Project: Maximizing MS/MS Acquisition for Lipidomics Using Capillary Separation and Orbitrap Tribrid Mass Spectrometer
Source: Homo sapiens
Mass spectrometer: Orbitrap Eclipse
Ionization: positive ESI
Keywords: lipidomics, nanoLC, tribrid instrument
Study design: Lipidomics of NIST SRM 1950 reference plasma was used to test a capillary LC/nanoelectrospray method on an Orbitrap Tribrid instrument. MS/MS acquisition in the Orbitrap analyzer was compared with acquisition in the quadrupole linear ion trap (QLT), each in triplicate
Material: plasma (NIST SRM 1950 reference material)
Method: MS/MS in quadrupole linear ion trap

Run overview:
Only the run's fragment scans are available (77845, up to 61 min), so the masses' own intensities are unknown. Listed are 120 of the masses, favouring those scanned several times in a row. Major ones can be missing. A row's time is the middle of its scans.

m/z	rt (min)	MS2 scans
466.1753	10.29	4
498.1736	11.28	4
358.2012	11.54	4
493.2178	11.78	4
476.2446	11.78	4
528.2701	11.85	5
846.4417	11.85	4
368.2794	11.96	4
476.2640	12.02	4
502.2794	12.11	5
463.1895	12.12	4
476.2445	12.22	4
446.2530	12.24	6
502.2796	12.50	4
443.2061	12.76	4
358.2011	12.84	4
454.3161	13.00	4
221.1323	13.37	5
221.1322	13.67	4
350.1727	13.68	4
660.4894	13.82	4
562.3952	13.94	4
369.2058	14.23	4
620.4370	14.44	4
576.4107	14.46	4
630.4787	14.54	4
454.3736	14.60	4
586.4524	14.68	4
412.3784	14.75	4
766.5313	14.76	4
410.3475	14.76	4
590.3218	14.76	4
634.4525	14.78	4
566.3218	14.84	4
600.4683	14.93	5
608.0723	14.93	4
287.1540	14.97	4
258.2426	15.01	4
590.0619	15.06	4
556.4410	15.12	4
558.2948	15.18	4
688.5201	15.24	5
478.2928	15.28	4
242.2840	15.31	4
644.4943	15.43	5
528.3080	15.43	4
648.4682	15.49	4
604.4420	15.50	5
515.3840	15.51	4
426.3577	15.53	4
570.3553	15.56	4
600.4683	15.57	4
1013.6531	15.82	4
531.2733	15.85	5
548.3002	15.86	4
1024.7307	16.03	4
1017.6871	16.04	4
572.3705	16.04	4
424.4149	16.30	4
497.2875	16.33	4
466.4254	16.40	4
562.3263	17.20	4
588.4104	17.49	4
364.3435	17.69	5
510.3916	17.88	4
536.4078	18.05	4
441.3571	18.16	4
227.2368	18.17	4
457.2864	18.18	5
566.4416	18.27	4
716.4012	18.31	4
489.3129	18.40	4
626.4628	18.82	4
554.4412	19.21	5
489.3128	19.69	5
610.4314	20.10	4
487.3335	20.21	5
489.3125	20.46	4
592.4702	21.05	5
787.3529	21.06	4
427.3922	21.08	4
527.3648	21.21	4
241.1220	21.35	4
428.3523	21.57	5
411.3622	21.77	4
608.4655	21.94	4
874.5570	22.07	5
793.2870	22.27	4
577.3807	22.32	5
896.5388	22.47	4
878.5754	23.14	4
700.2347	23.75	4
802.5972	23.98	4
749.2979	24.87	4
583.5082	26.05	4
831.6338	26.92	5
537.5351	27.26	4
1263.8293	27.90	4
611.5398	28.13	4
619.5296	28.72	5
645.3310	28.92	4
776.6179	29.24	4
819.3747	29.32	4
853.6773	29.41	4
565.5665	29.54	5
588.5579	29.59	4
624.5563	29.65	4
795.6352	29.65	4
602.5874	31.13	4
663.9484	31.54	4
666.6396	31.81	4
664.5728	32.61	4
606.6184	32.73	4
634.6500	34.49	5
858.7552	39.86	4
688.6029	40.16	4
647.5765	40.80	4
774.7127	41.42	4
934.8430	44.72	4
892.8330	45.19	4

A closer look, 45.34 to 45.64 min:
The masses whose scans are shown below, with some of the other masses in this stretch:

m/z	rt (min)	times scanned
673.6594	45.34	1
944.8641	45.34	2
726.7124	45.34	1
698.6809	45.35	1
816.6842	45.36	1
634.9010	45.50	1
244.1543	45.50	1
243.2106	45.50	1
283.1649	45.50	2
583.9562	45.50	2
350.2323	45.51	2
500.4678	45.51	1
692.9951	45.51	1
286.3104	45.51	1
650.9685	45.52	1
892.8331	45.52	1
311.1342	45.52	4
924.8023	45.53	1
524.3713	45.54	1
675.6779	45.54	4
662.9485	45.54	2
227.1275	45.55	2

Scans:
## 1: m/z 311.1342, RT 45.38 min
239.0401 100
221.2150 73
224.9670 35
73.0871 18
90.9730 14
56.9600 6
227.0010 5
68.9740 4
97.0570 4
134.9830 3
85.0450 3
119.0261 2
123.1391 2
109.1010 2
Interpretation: Reads as siloxane background ion. A better scan would help confirm this. (p = 0.93)

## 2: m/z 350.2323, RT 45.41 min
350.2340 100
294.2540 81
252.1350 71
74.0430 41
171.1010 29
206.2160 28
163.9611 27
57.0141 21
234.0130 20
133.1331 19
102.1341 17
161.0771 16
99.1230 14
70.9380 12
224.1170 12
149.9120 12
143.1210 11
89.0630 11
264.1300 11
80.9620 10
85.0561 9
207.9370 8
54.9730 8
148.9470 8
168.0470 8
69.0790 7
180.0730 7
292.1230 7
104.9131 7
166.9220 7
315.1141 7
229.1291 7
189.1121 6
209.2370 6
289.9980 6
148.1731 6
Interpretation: Unknown.

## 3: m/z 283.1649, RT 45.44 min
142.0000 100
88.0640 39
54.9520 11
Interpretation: Ion formula probably C14H23N2O4+. A better scan would help confirm this. (p = 0.72).
Candidates for C7H11NO2 [2M+H]+, with the chance of each: 24% 1-morpholin-4-ylprop-2-en-1-one, C=CC(=O)N1CCOCC1 | 76% something else
Fragment ions: 142.0000: C4H2N2O4+•

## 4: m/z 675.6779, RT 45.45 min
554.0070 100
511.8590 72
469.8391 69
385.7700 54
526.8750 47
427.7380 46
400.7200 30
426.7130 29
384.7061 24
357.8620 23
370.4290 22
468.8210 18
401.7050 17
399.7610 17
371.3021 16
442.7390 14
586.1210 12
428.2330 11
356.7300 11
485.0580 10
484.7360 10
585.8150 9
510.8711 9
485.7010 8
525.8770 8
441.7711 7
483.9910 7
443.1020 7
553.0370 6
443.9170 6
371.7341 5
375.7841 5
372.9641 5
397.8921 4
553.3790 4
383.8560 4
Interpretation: Reads as inorganic or metal-containing ion. (p = 0.65)

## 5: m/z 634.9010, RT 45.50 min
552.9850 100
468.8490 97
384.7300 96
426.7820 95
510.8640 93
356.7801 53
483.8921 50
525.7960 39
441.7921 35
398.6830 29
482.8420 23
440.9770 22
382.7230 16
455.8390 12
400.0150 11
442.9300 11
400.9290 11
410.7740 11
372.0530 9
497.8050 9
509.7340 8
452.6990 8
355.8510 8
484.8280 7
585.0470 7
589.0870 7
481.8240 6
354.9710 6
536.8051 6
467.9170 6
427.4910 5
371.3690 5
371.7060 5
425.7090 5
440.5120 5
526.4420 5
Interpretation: Reads as inorganic or metal-containing ion. (p = 0.65)

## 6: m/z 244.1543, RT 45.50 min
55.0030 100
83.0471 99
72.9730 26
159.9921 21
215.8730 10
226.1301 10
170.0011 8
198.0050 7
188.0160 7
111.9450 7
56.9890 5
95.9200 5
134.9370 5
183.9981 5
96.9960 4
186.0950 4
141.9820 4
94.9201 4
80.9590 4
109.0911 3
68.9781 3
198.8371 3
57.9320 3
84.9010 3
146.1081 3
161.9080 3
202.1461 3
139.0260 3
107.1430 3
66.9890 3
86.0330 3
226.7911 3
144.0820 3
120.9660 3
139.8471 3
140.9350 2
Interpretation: Ion formula probably C12H22NO4+. Much of the strong signal is not assigned to this ion.

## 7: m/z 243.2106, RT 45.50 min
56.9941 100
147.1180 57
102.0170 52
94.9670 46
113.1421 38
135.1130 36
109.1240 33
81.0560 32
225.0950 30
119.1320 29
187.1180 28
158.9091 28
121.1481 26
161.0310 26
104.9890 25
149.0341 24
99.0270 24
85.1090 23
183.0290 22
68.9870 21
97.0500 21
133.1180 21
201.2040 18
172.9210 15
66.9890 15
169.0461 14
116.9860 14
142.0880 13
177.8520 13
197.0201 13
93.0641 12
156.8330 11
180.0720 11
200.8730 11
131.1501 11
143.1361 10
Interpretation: Not annotated.

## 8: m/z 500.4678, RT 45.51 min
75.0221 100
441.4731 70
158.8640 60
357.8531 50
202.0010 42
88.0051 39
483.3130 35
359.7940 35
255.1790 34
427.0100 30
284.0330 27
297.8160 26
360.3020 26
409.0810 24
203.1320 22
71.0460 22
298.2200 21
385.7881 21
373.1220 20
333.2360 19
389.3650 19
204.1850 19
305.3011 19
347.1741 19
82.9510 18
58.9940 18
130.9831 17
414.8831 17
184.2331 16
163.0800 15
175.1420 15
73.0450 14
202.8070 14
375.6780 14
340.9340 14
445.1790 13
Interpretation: Ion formula probably C30H62NO4+. Much of the strong signal is not assigned to this ion.

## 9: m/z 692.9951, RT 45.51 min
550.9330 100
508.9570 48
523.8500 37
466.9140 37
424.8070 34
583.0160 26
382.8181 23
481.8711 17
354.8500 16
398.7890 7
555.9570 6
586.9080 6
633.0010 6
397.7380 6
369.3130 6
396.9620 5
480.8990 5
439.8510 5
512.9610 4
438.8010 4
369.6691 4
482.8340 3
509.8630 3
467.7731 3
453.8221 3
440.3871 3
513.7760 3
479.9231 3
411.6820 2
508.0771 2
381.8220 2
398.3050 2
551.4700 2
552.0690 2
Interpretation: Reads as inorganic or metal-containing ion. (p = 0.65)

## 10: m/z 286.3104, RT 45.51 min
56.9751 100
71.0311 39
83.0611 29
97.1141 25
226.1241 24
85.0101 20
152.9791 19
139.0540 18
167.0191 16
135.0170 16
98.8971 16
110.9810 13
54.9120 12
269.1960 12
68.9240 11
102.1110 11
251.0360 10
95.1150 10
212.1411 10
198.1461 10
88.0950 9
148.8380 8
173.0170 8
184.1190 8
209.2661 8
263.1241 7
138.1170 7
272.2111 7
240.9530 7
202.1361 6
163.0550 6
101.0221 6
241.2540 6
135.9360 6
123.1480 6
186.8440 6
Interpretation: Ion formula probably C18H40NO+. Much of the strong signal is not assigned to this ion.

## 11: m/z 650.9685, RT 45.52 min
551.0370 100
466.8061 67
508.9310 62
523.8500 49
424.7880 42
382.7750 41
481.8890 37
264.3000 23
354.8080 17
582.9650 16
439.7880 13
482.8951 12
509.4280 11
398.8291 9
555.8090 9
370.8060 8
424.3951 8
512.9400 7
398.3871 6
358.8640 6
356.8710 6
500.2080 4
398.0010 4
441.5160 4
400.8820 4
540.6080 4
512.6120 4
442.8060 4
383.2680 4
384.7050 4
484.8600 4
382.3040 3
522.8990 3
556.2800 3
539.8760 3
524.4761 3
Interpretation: Reads as inorganic or metal-containing ion. (p = 0.65)

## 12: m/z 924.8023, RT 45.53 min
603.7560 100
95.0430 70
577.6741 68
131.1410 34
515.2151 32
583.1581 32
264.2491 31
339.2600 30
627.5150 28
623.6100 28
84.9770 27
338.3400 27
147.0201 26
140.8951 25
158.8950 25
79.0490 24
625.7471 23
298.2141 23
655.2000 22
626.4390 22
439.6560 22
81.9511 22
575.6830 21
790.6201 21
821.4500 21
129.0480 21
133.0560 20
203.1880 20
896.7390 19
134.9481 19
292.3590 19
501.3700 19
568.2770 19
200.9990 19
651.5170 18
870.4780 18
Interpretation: Ion formula probably C59H106NO6+. Much of the strong signal is not assigned to this ion.

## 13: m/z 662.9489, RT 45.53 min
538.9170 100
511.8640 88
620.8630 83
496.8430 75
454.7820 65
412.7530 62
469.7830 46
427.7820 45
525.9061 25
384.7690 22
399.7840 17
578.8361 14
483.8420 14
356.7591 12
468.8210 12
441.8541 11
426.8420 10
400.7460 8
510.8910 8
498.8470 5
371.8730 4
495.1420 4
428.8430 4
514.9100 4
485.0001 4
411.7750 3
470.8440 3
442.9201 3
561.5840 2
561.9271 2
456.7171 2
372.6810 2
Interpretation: Reads as inorganic or metal-containing ion. (p = 0.65)

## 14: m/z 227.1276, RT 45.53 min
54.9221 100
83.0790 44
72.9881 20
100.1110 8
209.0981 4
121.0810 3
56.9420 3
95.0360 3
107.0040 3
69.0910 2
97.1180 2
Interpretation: Ion formula C12H19O4+; adduct and structure open. A better scan would help confirm this. Much of the strong signal is not assigned to this ion.

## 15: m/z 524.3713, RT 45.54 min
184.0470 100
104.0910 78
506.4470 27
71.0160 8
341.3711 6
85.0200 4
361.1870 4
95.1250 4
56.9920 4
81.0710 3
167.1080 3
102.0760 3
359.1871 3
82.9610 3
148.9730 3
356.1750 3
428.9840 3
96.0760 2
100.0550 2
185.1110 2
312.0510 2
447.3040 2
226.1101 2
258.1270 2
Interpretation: Ion formula probably C26H55NO7P+.

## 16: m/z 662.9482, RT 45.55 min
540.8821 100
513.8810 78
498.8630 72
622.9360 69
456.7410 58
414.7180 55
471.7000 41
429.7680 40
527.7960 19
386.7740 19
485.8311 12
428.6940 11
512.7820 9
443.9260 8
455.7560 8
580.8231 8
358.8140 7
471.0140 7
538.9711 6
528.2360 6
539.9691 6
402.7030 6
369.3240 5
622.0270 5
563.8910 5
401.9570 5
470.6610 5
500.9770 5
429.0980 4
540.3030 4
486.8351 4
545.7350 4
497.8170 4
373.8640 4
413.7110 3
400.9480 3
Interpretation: Reads as inorganic or metal-containing ion. (p = 0.65)

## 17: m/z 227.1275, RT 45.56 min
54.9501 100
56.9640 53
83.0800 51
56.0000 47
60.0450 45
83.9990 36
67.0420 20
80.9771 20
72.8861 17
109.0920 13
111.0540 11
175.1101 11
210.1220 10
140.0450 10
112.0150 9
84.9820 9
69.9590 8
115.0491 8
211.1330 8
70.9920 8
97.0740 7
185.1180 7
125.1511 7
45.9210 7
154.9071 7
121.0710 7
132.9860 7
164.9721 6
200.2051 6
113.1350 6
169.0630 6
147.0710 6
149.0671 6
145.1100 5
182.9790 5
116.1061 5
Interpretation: Ion formula probably C12H19O4+. A better scan would help confirm this. Much of the strong signal is not assigned to this ion.

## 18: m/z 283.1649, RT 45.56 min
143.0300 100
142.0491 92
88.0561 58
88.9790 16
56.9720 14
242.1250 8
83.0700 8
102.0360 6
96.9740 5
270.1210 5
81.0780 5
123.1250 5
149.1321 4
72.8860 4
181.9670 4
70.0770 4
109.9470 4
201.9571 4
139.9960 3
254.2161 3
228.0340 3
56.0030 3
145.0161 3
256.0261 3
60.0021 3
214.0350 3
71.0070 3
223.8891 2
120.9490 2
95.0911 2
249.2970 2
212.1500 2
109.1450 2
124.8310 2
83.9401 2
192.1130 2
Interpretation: Ion formula probably C14H23N2O4+. A better scan would help confirm this. Much of the strong signal is not assigned to this ion.

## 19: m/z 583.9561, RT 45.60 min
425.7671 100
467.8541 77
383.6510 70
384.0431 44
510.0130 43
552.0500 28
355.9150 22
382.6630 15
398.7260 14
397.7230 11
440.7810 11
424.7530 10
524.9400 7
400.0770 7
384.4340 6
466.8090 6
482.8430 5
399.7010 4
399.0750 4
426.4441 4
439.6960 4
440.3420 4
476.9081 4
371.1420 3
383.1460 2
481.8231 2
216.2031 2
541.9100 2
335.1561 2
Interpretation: Reads as inorganic or metal-containing ion. (p = 0.65)

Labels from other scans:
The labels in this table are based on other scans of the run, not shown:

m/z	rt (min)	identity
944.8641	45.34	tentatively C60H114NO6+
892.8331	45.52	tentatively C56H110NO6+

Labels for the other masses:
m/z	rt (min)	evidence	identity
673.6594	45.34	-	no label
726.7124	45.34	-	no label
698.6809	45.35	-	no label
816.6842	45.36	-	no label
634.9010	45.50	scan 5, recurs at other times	probably an inorganic or metal-containing ion (perhaps background, or a peak's tail)
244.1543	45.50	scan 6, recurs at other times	tentatively C12H22NO4+ (the spectrum may be mixed) (perhaps background, or a peak's tail)
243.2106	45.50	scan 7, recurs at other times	no label (perhaps background, or a peak's tail)
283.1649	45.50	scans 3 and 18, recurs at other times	tentatively C14H23N2O4+ (perhaps background, or a peak's tail)
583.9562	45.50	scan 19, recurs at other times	probably an inorganic or metal-containing ion (perhaps background, or a peak's tail)
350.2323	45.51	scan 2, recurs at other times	no label (perhaps background, or a peak's tail)
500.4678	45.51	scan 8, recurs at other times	tentatively C30H62NO4+ (the spectrum may be mixed) (perhaps background, or a peak's tail)
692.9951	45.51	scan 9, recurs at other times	probably an inorganic or metal-containing ion (perhaps background, or a peak's tail)
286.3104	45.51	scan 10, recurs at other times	tentatively C18H40NO+ (the spectrum may be mixed) (perhaps background, or a peak's tail)
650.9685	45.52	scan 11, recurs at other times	probably an inorganic or metal-containing ion (perhaps background, or a peak's tail)
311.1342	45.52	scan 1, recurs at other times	probably a siloxane background ion (perhaps background, or a peak's tail)
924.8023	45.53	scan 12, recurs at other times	tentatively C59H106NO6+ (the spectrum may be mixed) (perhaps background, or a peak's tail)
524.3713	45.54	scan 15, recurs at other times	tentatively C26H55NO7P+ (perhaps background, or a peak's tail)
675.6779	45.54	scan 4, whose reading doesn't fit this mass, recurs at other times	no label (perhaps background, or a peak's tail)
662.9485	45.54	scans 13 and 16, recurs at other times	probably an inorganic or metal-containing ion (perhaps background, or a peak's tail)
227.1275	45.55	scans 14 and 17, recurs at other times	probably C12H19O4+ (the spectrum may be mixed) (perhaps background, or a peak's tail)